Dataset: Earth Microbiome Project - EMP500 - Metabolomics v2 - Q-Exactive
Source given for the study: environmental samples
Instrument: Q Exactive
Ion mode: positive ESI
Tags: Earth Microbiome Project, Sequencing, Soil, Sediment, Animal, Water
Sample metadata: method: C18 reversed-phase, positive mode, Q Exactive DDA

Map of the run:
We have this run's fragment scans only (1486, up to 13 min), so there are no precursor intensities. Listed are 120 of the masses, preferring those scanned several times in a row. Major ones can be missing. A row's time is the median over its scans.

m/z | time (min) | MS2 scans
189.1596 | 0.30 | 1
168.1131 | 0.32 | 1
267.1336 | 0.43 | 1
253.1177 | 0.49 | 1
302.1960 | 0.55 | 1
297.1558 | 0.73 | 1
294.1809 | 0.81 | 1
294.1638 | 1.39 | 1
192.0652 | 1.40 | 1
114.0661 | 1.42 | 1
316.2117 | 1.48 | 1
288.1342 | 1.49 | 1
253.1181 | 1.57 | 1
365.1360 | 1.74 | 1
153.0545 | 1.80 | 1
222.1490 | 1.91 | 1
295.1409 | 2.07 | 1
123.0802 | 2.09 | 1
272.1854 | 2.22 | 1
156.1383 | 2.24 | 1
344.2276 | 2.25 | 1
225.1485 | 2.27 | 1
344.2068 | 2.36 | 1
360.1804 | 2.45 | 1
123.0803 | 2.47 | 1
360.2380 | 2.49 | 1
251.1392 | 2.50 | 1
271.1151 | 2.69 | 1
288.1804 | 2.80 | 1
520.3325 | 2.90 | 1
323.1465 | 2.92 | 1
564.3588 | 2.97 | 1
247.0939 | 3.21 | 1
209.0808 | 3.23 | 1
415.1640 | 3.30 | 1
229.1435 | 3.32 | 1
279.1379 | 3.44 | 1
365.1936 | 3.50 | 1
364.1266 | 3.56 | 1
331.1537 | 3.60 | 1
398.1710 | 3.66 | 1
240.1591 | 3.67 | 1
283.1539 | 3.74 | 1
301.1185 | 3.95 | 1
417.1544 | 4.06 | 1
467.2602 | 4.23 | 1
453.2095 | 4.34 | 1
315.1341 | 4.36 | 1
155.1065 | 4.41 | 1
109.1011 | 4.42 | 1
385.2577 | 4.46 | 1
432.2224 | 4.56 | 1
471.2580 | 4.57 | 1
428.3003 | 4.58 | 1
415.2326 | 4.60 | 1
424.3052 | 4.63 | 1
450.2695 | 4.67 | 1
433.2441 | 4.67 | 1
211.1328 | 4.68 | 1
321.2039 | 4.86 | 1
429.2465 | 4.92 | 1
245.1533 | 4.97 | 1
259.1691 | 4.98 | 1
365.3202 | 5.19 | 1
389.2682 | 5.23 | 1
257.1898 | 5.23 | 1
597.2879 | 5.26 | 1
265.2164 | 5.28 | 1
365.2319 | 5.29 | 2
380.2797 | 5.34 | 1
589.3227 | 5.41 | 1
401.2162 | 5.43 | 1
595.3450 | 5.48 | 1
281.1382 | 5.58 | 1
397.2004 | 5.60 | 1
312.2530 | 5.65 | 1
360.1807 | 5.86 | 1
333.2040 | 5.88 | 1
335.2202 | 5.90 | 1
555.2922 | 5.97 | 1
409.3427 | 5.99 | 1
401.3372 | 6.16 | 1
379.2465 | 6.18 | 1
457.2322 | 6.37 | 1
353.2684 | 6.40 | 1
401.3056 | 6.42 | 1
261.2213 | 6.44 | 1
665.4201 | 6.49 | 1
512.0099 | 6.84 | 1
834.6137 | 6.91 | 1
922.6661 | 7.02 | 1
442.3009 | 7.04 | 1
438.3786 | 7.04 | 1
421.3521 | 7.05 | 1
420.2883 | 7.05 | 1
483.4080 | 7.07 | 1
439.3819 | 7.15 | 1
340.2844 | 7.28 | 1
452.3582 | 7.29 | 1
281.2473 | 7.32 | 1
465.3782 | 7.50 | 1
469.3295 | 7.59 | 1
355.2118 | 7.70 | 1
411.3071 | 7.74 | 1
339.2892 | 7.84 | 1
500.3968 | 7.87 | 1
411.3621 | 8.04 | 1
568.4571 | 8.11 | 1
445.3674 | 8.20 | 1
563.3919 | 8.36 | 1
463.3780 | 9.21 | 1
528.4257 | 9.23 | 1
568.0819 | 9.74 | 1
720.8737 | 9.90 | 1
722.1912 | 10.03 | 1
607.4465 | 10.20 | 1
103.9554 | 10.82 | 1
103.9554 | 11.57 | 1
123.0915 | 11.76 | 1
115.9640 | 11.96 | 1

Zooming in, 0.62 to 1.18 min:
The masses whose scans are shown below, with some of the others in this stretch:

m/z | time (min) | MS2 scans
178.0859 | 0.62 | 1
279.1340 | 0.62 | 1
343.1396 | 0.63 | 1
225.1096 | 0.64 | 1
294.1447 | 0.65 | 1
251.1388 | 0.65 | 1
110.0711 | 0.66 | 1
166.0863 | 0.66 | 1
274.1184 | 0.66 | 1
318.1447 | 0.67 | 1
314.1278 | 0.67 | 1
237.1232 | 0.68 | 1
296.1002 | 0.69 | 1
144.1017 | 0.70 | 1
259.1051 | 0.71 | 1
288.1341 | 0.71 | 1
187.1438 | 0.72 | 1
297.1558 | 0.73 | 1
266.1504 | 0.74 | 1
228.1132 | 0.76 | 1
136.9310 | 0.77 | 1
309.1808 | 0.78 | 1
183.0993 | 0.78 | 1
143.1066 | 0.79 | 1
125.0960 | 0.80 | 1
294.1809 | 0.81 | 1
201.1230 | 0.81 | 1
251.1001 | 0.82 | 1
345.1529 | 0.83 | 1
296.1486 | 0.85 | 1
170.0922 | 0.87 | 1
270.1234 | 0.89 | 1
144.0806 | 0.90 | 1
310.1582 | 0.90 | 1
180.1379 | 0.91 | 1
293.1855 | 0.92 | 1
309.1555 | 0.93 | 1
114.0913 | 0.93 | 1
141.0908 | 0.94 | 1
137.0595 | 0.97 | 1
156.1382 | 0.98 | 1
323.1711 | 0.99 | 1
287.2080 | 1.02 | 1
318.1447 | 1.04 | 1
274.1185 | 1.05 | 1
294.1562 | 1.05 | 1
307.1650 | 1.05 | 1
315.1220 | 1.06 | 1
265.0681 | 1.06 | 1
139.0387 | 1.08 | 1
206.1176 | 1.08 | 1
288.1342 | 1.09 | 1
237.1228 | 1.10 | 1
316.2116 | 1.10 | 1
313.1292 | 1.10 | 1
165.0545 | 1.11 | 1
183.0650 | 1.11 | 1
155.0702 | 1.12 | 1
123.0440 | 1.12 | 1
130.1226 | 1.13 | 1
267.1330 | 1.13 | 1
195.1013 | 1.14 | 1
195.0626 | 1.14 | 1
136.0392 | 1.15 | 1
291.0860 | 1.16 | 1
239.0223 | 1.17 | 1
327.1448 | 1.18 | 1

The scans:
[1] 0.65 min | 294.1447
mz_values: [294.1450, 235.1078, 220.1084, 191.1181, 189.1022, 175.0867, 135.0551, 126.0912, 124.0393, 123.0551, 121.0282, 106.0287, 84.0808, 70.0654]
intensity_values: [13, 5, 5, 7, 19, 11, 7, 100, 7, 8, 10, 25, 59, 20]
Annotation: Ion C14H20N3O4+, likely [M+H]+ of C14H19N3O4; structure open. Estimated probability 0.97. Likely class: Carboxylic acids and derivatives.
Peak formulas, by exact mass: m/z 70.0654 C4H8N+; m/z 84.0808 C5H10N+; m/z 106.0287 C6H4NO+; m/z 121.0282 C7H5O2+; m/z 123.0551 C6H7N2O+; m/z 124.0393 C6H6NO2+; m/z 126.0912 C7H12NO+; m/z 135.0551 C7H7N2O+; m/z 175.0867 C10H11N2O+; m/z 189.1022 C11H13N2O+; m/z 191.1181 C11H15N2O+; m/z 220.1084 C11H14N3O2+; m/z 235.1078 C12H15N2O3+; m/z 294.1450 precursor
Ranked candidates for C14H19N3O4 [M+H]+: 0.12 CC(=O)NC(CCCCNC(=O)c1cccnc1)C(=O)O (in silico); 0.07 CC(=O)NCCCCC(NC(=O)c1cccnc1)C(=O)O (in silico); 0.81 other

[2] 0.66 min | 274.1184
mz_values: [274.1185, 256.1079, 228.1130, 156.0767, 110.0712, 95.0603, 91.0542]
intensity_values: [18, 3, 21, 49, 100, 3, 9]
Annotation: C14H15N3O3, [M+H]+, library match (level 2). SMILES C(C(=O)NC(Cc1cnc[nH]1)C(=O)O)c1ccccc1.
Peak formulas, by exact mass: m/z 91.0542 C7H7+ benzyl/tropylium; m/z 95.0603 C5H7N2+; m/z 110.0712 C5H8N3+ histidine immonium; m/z 156.0767 C6H10N3O2+ (*NC(Cc1cnc[nH]1)C(=O)O); m/z 228.1130 C13H14N3O+; m/z 256.1079 C14H14N3O2+; m/z 274.1185 precursor

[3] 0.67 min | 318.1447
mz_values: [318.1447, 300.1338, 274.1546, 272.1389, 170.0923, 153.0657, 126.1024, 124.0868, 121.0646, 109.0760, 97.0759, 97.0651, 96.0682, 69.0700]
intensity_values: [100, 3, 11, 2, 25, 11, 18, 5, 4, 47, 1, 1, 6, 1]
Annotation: Ion C16H20N3O4+, likely [M+H]+ of C16H19N3O4; structure open. Estimated probability 0.97. Likely class: Carboxylic acids and derivatives.
Peak formulas, by exact mass: m/z 109.0760 C6H9N2+; m/z 121.0646 C8H9O+; m/z 124.0868 C6H10N3+; m/z 126.1024 C6H12N3+; m/z 153.0657 C7H9N2O2+; m/z 170.0923 C7H12N3O2+; m/z 272.1389 C15H18N3O2+; m/z 274.1546 C15H20N3O2+; m/z 300.1338 C16H18N3O3+; m/z 318.1447 precursor
Ranked candidates for C16H19N3O4 [M+H]+: 0.18 COc1ccc(CC(=O)NC(Cc2cncn2C)C(=O)O)cc1 (in silico); 0.82 other

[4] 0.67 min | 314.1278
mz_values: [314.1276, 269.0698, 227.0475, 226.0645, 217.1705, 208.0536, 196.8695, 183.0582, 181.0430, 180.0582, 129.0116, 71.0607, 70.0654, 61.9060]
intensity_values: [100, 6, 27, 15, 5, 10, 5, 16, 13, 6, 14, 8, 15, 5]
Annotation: Neutral losses: C2H7N to 269.0698. By mass alone: 71.0607 C3H7N2+, 70.0654 C4H8N+. Commonly read as 70.0654 (proline immonium), though other structures fit. Tentative formulas, best first: C12H20N5O3S+, score 0.27.

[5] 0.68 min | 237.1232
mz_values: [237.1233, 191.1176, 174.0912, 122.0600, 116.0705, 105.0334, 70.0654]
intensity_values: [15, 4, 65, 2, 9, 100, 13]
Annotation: Tentatively n5-benzoylornithine, NC(CCCNC(=O)c1ccccc1)C(=O)O (C12H16N2O3, [M+H]+). Estimated probability 0.66. Likely class: Carboxylic acids and derivatives.
Peak formulas, by exact mass: m/z 70.0654 C4H8N+; m/z 105.0334 C7H5O+; m/z 116.0705 C5H10NO2+; m/z 174.0912 C11H12NO+; m/z 237.1233 precursor
Ranked candidates for C12H16N2O3 [M+H]+: 0.66 n5-benzoylornithine, NC(CCCNC(=O)c1ccccc1)C(=O)O; 0.07 5-amino-2-benzamidopentanoic acid, NCCCC(NC(=O)c1ccccc1)C(=O)O; 0.27 other

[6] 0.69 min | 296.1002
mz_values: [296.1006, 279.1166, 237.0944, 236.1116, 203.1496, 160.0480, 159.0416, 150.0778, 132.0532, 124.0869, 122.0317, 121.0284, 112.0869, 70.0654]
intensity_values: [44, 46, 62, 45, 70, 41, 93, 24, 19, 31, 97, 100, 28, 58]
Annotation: Comes out with scan 2, and together they fit one molecule, C14H15N3O3, as [M+H]+ there and [M+Na]+ here. So this ion is probably C14H15N3NaO3+.
Peak formulas, by exact mass: m/z 70.0654 C4H8N+; m/z 112.0869 C5H10N3+; m/z 121.0284 C7H5O2+; m/z 122.0317 C3H5N3NaO+; m/z 124.0869 C6H10N3+; m/z 132.0532 C5H7N3Na+; m/z 150.0778 C8H10N2O+•; m/z 159.0416 C8H8NaO2+; m/z 160.0480 C6H7N3NaO+; m/z 296.1006 precursor

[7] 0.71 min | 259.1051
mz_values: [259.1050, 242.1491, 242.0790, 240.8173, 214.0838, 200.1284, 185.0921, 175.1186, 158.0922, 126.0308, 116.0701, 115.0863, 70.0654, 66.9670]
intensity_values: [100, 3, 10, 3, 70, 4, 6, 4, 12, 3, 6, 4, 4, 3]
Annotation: Comes out with scan 5, and the two masses fit one molecule, C12H16N2O3, as [M+H]+ there and [M+Na]+ here. The ion is then C12H16N2NaO3+.
Peak formulas, by exact mass: m/z 70.0654 C4H8N+; m/z 115.0863 C5H11N2O+; m/z 116.0701 C5H10NO2+; m/z 126.0308 C7H5NNa+; m/z 185.0921 C8H13N2O3+; m/z 214.0838 C11H13NNaO2+; m/z 242.0790 C12H13NNaO3+; m/z 259.1050 precursor

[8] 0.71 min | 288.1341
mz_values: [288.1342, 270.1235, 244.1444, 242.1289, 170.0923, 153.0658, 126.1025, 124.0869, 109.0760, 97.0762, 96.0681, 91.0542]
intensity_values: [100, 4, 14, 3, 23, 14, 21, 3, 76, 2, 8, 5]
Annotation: The ion is C15H18N3O3+. Estimated probability 1.00. Likely class: Carboxylic acids and derivatives.
Peak formulas, by exact mass: m/z 91.0542 C7H7+; m/z 109.0760 C6H9N2+; m/z 126.1025 C6H12N3+; m/z 153.0658 C7H9N2O2+; m/z 170.0923 C7H12N3O2+; m/z 242.1289 C14H16N3O+; m/z 244.1444 C14H18N3O+; m/z 270.1235 C15H16N3O2+; m/z 288.1342 precursor

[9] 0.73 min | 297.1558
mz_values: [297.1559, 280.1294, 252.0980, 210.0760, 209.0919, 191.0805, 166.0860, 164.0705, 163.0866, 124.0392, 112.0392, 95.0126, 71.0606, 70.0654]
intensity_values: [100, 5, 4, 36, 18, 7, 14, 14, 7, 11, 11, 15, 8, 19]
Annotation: Ion formula probably C13H21N4O4+. Estimated probability 0.67.
Peak formulas, by exact mass: m/z 70.0654 C4H8N+; m/z 71.0606 C3H7N2+; m/z 95.0126 C5H3O2+; m/z 112.0392 C5H6NO2+; m/z 124.0392 C6H6NO2+; m/z 163.0866 C9H11N2O+; m/z 164.0705 C9H10NO2+; m/z 166.0860 C9H12NO2+; m/z 191.0805 C10H11N2O2+; m/z 209.0919 C10H13N2O3+; m/z 210.0760 C10H12NO4+; m/z 252.0980 C11H14N3O4+; m/z 280.1294 C13H18N3O4+; m/z 297.1559 precursor

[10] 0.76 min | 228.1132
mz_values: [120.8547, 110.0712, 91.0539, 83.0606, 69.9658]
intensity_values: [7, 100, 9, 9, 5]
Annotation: Ion C13H14N3O+, likely [M+H]+ of C13H13N3O; structure open. Estimated probability 0.90.
Peak formulas, by exact mass: m/z 83.0606 C4H7N2+; m/z 91.0539 C7H7+; m/z 110.0712 C5H8N3+

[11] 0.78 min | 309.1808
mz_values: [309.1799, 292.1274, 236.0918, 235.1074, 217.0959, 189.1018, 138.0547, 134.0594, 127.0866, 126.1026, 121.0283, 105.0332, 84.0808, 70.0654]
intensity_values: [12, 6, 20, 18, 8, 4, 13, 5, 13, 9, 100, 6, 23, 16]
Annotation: Ion formula probably C16H25N2O4+. Estimated probability 0.64.
Peak formulas, by exact mass: m/z 70.0654 C4H8N+; m/z 84.0808 C5H10N+; m/z 105.0332 C7H5O+; m/z 121.0283 C7H5O2+; m/z 127.0866 C6H11N2O+; m/z 134.0594 C8H8NO+; m/z 138.0547 C7H8NO2+; m/z 189.1018 C11H13N2O+; m/z 235.1074 C12H15N2O3+; m/z 236.0918 C12H14NO4+; m/z 309.1799 precursor

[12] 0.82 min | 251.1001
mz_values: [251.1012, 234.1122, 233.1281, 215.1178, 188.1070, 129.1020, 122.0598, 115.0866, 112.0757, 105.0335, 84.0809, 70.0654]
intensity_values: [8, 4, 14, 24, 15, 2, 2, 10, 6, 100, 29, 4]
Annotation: Ion C10H16N2NaO4+, likely [M+Na]+ of C10H16N2O4; structure open. Estimated probability 0.83. Likely class: Carboxylic acids and derivatives. Another ion of the same compound would help confirm this.
Peak formulas, by exact mass: m/z 70.0654 C4H8N+; m/z 84.0809 C5H10N+; m/z 105.0335 C7H5O+; m/z 112.0757 C6H10NO+; m/z 115.0866 C5H11N2O+; m/z 251.1012 precursor

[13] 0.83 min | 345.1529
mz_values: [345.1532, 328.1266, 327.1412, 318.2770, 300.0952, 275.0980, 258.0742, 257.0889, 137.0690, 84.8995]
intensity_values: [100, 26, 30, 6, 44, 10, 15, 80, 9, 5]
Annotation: Ion formula probably C15H22N4NaO4+. Another ion of the same compound would help confirm this. Estimated probability 0.73.
Peak formulas, by exact mass: m/z 137.0690 C5H10N2NaO+; m/z 257.0889 C12H14N2NaO3+; m/z 258.0742 C12H13NNaO4+; m/z 300.0952 C13H15N3NaO4+; m/z 328.1266 C15H19N3NaO4+; m/z 345.1532 precursor

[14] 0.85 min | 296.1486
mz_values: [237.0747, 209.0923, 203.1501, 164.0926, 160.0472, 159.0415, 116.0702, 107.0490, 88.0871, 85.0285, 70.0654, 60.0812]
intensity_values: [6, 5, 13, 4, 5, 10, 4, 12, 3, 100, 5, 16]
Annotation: The ion is C15H22NO5+. Estimated probability 1.00. Likely class: Fatty Acyls.
Peak formulas, by exact mass: m/z 60.0812 C3H10N+; m/z 70.0654 C4H8N+; m/z 85.0285 C4H5O2+; m/z 107.0490 C7H7O+; m/z 164.0926 C6H14NO4+; m/z 237.0747 C12H13O5+
Ranked candidates for C15H21NO5 [M+H]+: 0.28 4-hydroxyphenylacetoylcarnitine, C[N+](C)(C)CC(CC(=O)[O-])OC(=O)Cc1ccc(O)cc1; 0.03 C[N+](C)(C)CC(CC(=O)[O-])OC(=O)Cc1cccc(O)c1 (in silico); 0.69 other

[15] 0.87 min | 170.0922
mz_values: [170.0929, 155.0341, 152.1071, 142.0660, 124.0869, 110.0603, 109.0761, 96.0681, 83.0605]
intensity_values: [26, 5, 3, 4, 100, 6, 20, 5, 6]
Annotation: [M+H]+ of C7H11N3O2, probably 1-Methyl-L-histidine, Cn1cnc(CC(N)C(=O)O)c1. Estimated probability 0.78. Likely class: Carboxylic acids and derivatives.
Peak formulas, by exact mass: m/z 83.0605 C4H7N2+ (*c1cn(C)cn1); m/z 109.0761 C6H9N2+; m/z 110.0603 C6H8NO+; m/z 124.0869 C6H10N3+; m/z 170.0929 precursor
Ranked candidates for C7H11N3O2 [M+H]+: 0.78 1-Methyl-L-histidine, Cn1cnc(CC(N)C(=O)O)c1; 0.04 3-methylhistidine, Cn1cncc1CC(N)C(=O)O; 0.18 other

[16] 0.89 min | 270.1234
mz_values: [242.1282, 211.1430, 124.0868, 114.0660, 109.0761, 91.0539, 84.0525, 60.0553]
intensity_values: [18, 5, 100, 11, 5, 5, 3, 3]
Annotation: Ion formula probably C15H16N3O2+. Another ion of the same compound would help confirm this. Estimated probability 0.65.
Peak formulas, by exact mass: m/z 91.0539 C7H7+; m/z 109.0761 C6H9N2+; m/z 114.0660 C4H8N3O+; m/z 124.0868 C6H10N3+; m/z 242.1282 C14H16N3O+

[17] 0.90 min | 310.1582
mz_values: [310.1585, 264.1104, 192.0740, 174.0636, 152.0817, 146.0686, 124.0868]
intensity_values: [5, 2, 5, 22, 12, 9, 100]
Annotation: Ion formula probably C14H21N4O4+. What was isolated is the M+1 isotope of that ion. Estimated probability 0.64.

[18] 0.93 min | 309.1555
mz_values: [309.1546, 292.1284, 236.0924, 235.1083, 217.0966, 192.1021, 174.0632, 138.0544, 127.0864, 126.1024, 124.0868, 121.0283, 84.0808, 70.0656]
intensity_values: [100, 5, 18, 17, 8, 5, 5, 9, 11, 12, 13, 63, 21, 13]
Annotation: Ion C14H21N4O4+, likely [M+H]+ of C14H20N4O4; structure open. Estimated probability 0.79.
Peak formulas, by exact mass: m/z 70.0656 C4H8N+; m/z 84.0808 C5H10N+; m/z 121.0283 C7H5O2+; m/z 124.0868 C6H10N3+; m/z 126.1024 C6H12N3+; m/z 127.0864 C6H11N2O+; m/z 138.0544 C7H8NO2+; m/z 192.1021 C11H14NO2+; m/z 217.0966 C12H13N2O2+; m/z 235.1083 C12H15N2O3+; m/z 236.0924 C12H14NO4+; m/z 292.1284 C14H18N3O4+; m/z 309.1546 precursor
Ranked candidates for C14H17N3O4 [M+NH4]+: 0.10 Danegaptide, NCC(=O)N1CC(NC(=O)c2ccccc2)CC1C(=O)O; 0.90 other

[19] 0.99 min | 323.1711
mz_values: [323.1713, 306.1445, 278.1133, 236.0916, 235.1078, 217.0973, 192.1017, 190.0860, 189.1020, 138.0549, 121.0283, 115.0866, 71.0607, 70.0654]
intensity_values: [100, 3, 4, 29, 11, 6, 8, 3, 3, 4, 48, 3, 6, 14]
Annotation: Ion C15H23N4O4+, likely [M+H]+ of C15H22N4O4; structure open. Estimated probability 0.84.
Peak formulas, by exact mass: m/z 70.0654 C4H8N+; m/z 71.0607 C3H7N2+; m/z 115.0866 C5H11N2O+; m/z 121.0283 C7H5O2+; m/z 138.0549 C7H8NO2+; m/z 189.1020 C11H13N2O+; m/z 190.0860 C11H12NO2+; m/z 192.1017 C11H14NO2+; m/z 217.0973 C12H13N2O2+; m/z 235.1078 C12H15N2O3+; m/z 236.0916 C12H14NO4+; m/z 278.1133 C13H16N3O4+; m/z 306.1445 C15H20N3O4+; m/z 323.1713 precursor

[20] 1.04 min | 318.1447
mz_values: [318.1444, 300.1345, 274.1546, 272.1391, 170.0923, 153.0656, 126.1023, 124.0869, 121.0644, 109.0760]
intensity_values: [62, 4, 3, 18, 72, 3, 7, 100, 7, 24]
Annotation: Ion C16H20N3O4+, likely [M+H]+ of C16H19N3O4; structure open. Estimated probability 0.98. Likely class: Carboxylic acids and derivatives.
Peak formulas, by exact mass: m/z 109.0760 C6H9N2+; m/z 121.0644 C8H9O+; m/z 124.0869 C6H10N3+; m/z 126.1023 C6H12N3+; m/z 170.0923 C7H12N3O2+; m/z 272.1391 C15H18N3O2+; m/z 300.1345 C16H18N3O3+; m/z 318.1444 precursor
Ranked candidates for C16H19N3O4 [M+H]+: 0.18 COc1ccc(CC(=O)NC(Cc2cncn2C)C(=O)O)cc1 (in silico); 0.82 other

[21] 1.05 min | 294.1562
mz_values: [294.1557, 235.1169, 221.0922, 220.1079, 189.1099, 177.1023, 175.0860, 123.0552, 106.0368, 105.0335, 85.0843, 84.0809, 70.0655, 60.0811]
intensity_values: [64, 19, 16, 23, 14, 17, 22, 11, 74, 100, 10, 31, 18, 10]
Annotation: Tentative formulas, best first: C13H20N5O3+, score 0.83. Top candidate: [M+H]+ of C13H19N5O3. Under C13H20N5O3+: peaks explained: 221.0922 C11H13N2O3+, 220.1079 C11H14N3O2+, 177.1023 C10H13N2O+, 175.0860 C10H11N2O+, 123.0552 C6H7N2O+, 105.0335 C7H5O+, 84.0809 C5H10N+, 70.0655 C4H8N+, 60.0811 C3H10N+.

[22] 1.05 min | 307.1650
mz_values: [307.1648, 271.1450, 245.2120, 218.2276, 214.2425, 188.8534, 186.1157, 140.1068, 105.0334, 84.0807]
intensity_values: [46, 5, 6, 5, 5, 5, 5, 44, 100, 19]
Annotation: Ion formula probably C16H23N2O4+. Estimated probability 0.73.
Peak formulas, by exact mass: m/z 84.0807 C5H10N+; m/z 105.0334 C7H5O+; m/z 140.1068 C8H14NO+; m/z 307.1648 precursor

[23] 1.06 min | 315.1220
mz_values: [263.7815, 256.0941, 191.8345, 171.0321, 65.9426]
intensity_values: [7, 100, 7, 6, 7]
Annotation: Ion formula probably C18H19O5+. A better scan would help confirm this. Some main peaks are unassigned, so the spectrum may be mixed.

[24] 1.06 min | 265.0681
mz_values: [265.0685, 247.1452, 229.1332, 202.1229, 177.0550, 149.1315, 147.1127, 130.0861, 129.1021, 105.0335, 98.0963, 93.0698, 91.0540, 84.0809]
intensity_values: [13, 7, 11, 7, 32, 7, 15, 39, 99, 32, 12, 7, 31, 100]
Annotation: By mass alone: 130.0861 C6H12NO2+, 129.1021 C6H13N2O+, 93.0698 C7H9+, 91.0540 C7H7+, 84.0809 C5H10N+. Commonly read as 91.0540 (benzyl or tropylium), 84.0809 (lysine or pipecolate immonium), though other structures fit. Tentative formulas, best first: C9H17N2O3S2+, score 0.17.

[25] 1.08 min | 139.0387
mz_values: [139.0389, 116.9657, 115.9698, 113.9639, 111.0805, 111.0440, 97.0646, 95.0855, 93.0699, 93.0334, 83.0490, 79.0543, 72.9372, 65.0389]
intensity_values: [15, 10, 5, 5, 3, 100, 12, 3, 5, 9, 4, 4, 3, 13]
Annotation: Ion C7H7O3+, likely [M+H]+ of C7H6O3; structure open. Estimated probability 0.85.
Peak formulas, by exact mass: m/z 65.0389 C5H5+; m/z 83.0490 C5H7O+; m/z 93.0334 C6H5O+; m/z 111.0440 C6H7O2+; m/z 139.0389 precursor
Ranked candidates for C7H6O3 [M+H]+: 0.38 3,4-Dihydroxybenzaldehyde, O=Cc1ccc(O)c(O)c1; 0.11 2,5-Dihydroxybenzaldehyde, O=Cc1cc(O)ccc1O; 0.10 2,3-Dihydroxybenzaldehyde, O=Cc1cccc(O)c1O; 0.04 3,5-Dihydroxybenzaldehyde, O=Cc1cc(O)cc(O)c1; 0.37 other

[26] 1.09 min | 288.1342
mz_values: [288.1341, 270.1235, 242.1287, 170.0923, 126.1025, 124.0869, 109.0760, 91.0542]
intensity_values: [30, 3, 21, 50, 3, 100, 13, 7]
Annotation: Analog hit: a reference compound | O=C(Cc1ccccc1)NC(Cc1cnc[nH]1)C(=O)O | [M+H]+ | delta +14.0157 | +CH2. Ion C15H18N3O3+, neutral C15H17N3O3. Probably one more CH2 (methylated form or homolog); the site is not known.
Peak formulas, by exact mass: m/z 91.0542 C7H7+; m/z 109.0760 C6H9N2+; m/z 124.0869 C6H10N3+; m/z 126.1025 C6H12N3+; m/z 170.0923 C7H12N3O2+; m/z 242.1287 C14H16N3O+; m/z 270.1235 C15H16N3O2+; m/z 288.1341 precursor

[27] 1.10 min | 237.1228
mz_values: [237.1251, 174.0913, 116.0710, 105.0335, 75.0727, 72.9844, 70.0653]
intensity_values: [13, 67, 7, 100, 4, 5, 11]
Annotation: Tentatively n5-benzoylornithine, NC(CCCNC(=O)c1ccccc1)C(=O)O (C12H16N2O3, [M+H]+). Estimated probability 0.66. Likely class: Carboxylic acids and derivatives.
Peak formulas, by exact mass: m/z 70.0653 C4H8N+; m/z 105.0335 C7H5O+; m/z 116.0710 C5H10NO2+; m/z 174.0913 C11H12NO+; m/z 237.1251 precursor
Ranked candidates for C12H16N2O3 [M+H]+: 0.66 n5-benzoylornithine, NC(CCCNC(=O)c1ccccc1)C(=O)O; 0.07 5-amino-2-benzamidopentanoic acid, NCCCC(NC(=O)c1ccccc1)C(=O)O; 0.27 other

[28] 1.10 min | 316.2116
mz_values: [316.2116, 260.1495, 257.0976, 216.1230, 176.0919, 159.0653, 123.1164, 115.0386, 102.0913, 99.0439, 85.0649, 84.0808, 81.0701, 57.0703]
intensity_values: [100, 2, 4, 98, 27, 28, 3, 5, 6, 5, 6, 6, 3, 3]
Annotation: Tentatively COC(=O)CCC(=O)OCCN1C(C)(C)CC(O)CC1(C)C (C16H29NO5, [M+H]+). Estimated probability 0.66.
Peak formulas, by exact mass: m/z 84.0808 C5H10N+; m/z 85.0649 C5H9O+; m/z 99.0439 C5H7O2+; m/z 102.0913 C5H12NO+; m/z 115.0386 C5H7O3+; m/z 159.0653 C7H11O4+; m/z 176.0919 C7H14NO4+; m/z 216.1230 C10H18NO4+; m/z 316.2116 precursor
Ranked candidates for C16H29NO5 [M+H]+: 0.66 COC(=O)CCC(=O)OCCN1C(C)(C)CC(O)CC1(C)C; 0.06 C=C(CC(=O)OC)OOCCN1C(C)(C)CC(O)CC1(C)C; 0.03 COC(=O)CCC(=O)OCCN1C(C)(C)CCC(O)C1(C)C; 0.25 other

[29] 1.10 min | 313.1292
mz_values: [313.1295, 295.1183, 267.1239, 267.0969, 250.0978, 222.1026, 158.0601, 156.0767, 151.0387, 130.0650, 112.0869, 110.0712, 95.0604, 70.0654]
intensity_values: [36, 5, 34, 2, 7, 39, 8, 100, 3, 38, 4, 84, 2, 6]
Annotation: Tentatively O=C(Cc1c[nH]c2ccccc12)NC(Cc1cnc[nH]1)C(=O)O (C16H16N4O3, [M+H]+). Estimated probability 0.57. Likely class: Carboxylic acids and derivatives.
Peak formulas, by exact mass: m/z 70.0654 C4H8N+; m/z 110.0712 C5H8N3+; m/z 112.0869 C5H10N3+; m/z 130.0650 C9H8N+; m/z 156.0767 C6H10N3O2+; m/z 158.0601 C10H8NO+; m/z 222.1026 C14H12N3+; m/z 250.0978 C15H12N3O+; m/z 267.1239 C15H15N4O+; m/z 295.1183 C16H15N4O2+; m/z 313.1295 precursor
Ranked candidates for C16H16N4O3 [M+H]+: 0.57 O=C(Cc1c[nH]c2ccccc12)NC(Cc1cnc[nH]1)C(=O)O; 0.43 other

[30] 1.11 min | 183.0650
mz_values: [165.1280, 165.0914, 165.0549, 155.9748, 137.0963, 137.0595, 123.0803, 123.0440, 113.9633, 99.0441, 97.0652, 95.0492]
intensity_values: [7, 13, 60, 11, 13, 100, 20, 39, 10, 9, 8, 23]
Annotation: Ion C9H11O4+, likely [M+H]+ of C9H10O4; structure open. Estimated probability 0.95.
Peak formulas, by exact mass: m/z 95.0492 C6H7O+; m/z 97.0652 C6H9O+; m/z 99.0441 C5H7O2+; m/z 123.0440 C7H7O2+; m/z 137.0595 C8H9O2+; m/z 165.0549 C9H9O3+
Ranked candidates for C9H10O4 [M+H]+: 0.29 3,5-Dihydroxyphenylpropionoic acid, O=C(O)CCc1cc(O)cc(O)c1; 0.71 other

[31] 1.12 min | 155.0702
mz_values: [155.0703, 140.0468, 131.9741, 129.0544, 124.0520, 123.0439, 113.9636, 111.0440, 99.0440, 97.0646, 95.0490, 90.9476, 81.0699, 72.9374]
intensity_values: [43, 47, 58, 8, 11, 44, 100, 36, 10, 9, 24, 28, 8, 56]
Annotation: Ion C8H11O3+, likely [M+H]+ of C8H10O3; structure open. Some main peaks are unassigned, so the spectrum may be mixed.

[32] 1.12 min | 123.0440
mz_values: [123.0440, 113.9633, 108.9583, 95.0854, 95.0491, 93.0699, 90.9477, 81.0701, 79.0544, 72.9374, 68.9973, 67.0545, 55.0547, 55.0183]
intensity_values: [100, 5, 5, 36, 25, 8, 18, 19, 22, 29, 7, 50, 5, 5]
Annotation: The ion is C7H7O2+. Possibly formed in the source. Estimated probability 0.92.
Peak formulas, by exact mass: m/z 55.0183 C3H3O+; m/z 67.0545 C5H7+; m/z 68.9973 C3HO2+; m/z 79.0544 C6H7+; m/z 95.0491 C6H7O+; m/z 123.0440 precursor

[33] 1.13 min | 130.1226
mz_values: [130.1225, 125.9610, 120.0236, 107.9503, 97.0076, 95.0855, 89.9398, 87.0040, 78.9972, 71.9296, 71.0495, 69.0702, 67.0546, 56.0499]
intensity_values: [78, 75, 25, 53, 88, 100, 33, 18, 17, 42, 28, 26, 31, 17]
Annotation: Ion C7H16NO+, likely [M+H]+ of C7H15NO; structure open. Some main peaks are unassigned, so the spectrum may be mixed.

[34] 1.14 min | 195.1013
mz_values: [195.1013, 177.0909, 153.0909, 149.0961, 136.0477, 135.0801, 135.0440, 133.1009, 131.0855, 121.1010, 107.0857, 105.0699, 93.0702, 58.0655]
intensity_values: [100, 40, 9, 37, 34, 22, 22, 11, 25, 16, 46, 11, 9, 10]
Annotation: Neutral losses: H2O to 177.0909, CH2O2 to 149.0961, C2H4O2 to 135.0801, CH2O2 + H2O to 131.0855. By mass alone: 153.0909 C9H13O2+, 149.0961 C10H13O+, 135.0801 C9H11O+, 133.1009 C10H13+, 131.0855 C10H11+, 121.1010 C9H13+, 107.0857 C8H11+, 105.0699 C8H9+, 93.0702 C7H9+, 58.0655 C3H8N+.

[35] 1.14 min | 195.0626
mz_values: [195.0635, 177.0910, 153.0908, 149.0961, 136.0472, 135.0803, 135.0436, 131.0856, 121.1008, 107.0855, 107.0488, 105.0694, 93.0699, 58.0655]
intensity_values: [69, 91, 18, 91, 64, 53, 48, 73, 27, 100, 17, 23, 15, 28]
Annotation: Ion formula probably C8H12NaO4+.

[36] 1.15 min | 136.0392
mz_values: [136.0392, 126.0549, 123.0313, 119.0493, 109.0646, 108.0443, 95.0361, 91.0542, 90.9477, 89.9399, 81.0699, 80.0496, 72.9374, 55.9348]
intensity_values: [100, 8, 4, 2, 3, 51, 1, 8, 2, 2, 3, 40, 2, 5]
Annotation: [M+H-H2O]+ of C7H7NO3, probably 5-Aminosalicylic acid, Nc1ccc(O)c(C(=O)O)c1. Estimated probability 0.89. Likely class: Benzene and substituted derivatives.
Peak formulas, by exact mass: m/z 80.0496 C5H6N+; m/z 108.0443 C6H6NO+; m/z 136.0392 precursor
Ranked candidates for C7H7NO3 [M+H-H2O]+: 0.89 5-Aminosalicylic acid, Nc1ccc(O)c(C(=O)O)c1; 0.11 other

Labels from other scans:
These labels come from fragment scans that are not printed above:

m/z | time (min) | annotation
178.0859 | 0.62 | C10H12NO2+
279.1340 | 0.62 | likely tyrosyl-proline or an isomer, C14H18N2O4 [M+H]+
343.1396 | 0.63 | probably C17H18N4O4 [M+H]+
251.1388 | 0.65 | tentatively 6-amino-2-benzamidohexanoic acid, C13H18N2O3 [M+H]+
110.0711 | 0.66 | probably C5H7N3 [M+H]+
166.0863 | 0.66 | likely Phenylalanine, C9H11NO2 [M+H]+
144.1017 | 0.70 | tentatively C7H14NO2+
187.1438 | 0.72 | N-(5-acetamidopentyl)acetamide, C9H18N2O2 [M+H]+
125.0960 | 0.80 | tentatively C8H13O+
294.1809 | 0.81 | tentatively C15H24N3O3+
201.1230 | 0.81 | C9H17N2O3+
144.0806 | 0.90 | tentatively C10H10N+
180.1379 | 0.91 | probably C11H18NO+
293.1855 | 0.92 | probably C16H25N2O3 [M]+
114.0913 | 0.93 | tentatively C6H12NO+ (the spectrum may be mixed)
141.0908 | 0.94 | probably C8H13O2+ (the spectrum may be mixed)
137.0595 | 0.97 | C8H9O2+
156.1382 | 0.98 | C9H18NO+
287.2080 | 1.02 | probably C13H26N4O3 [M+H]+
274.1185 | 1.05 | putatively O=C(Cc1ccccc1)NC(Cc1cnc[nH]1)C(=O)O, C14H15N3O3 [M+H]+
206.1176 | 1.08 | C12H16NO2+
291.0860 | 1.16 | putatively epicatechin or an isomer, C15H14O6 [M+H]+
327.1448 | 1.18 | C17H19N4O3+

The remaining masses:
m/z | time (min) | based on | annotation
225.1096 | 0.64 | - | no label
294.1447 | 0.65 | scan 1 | probably C14H19N3O4 [M+H]+
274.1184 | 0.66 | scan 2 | putatively O=C(Cc1ccccc1)NC(Cc1cnc[nH]1)C(=O)O, C14H15N3O3 [M+H]+
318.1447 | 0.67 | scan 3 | probably C16H19N3O4 [M+H]+
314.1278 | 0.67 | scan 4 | no label
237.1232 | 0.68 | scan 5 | tentatively n5-benzoylornithine, C12H16N2O3 [M+H]+
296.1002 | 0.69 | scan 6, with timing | probably [M+Na]+ of the molecule that gives 274.1184 (putatively O=C(Cc1ccccc1)NC(Cc1cnc[nH]1)C(=O)O)
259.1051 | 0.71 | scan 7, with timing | probably [M+Na]+ of the molecule that gives 237.1232 (tentatively n5-benzoylornithine)
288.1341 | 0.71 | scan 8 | C15H18N3O3+
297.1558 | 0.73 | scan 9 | tentatively C13H21N4O4+
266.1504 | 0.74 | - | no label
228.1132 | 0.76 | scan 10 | probably C13H13N3O [M+H]+
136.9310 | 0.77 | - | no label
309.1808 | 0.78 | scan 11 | tentatively C16H25N2O4+
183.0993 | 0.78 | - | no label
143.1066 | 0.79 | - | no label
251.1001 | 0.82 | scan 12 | probably C10H16N2O4 [M+Na]+
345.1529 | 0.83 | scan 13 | tentatively C15H22N4NaO4+
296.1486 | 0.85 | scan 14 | C15H22NO5+
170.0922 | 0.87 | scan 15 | likely 1-Methyl-L-histidine, C7H11N3O2 [M+H]+
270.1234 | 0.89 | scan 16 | tentatively C15H16N3O2+
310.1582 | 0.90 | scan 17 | perhaps an isotope peak of C14H21N4O4+
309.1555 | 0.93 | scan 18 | probably C14H20N4O4 [M+H]+
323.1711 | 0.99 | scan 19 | probably C15H22N4O4 [M+H]+
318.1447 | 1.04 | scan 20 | probably C16H19N3O4 [M+H]+
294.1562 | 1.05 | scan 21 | no label
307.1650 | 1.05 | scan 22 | tentatively C16H23N2O4+
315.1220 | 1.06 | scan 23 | tentatively C18H19O5+ (the spectrum may be mixed)
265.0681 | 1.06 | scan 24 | no label
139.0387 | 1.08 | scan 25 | probably C7H6O3 [M+H]+
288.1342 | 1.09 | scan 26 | probably C15H17N3O3 [M+H]+
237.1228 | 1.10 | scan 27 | tentatively n5-benzoylornithine, C12H16N2O3 [M+H]+
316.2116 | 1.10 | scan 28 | tentatively COC(=O)CCC(=O)OCCN1C(C)(C)CC(O)CC1(C)C, C16H29NO5 [M+H]+, usually a lab contaminant
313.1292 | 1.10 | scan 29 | tentatively O=C(Cc1c[nH]c2ccccc12)NC(Cc1cnc[nH]1)C(=O)O, C16H16N4O3 [M+H]+
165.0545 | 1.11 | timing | probably [M+H-H2O]+ of the molecule that gives 183.0650 (C9H10O4)
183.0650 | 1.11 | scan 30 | probably C9H10O4 [M+H]+
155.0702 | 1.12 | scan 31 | probably C8H10O3 [M+H]+ (the spectrum may be mixed)
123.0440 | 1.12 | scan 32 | C7H7O2+
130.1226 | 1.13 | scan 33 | probably C7H15NO [M+H]+ (the spectrum may be mixed)
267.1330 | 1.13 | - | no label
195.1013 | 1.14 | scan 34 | no label
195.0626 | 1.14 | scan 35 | tentatively C8H12NaO4+
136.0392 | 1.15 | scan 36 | likely 5-Aminosalicylic acid, C7H7NO3 [M+H-H2O]+
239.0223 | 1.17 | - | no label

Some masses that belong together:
- At 0.66 min, 2 masses probably come from one molecule, putatively O=C(Cc1ccccc1)NC(Cc1cnc[nH]1)C(=O)O (C14H15N3O3): 274.1184 [M+H]+ and 296.1002 [M+Na]+.
- At 0.68 min, 2 masses probably come from one molecule, tentatively n5-benzoylornithine (C12H16N2O3): 237.1232 [M+H]+ and 259.1051 [M+Na]+.
- At 1.11 min, 2 masses probably come from one molecule, C9H10O4: 183.0650 [M+H]+ and 165.0545 [M+H-H2O]+.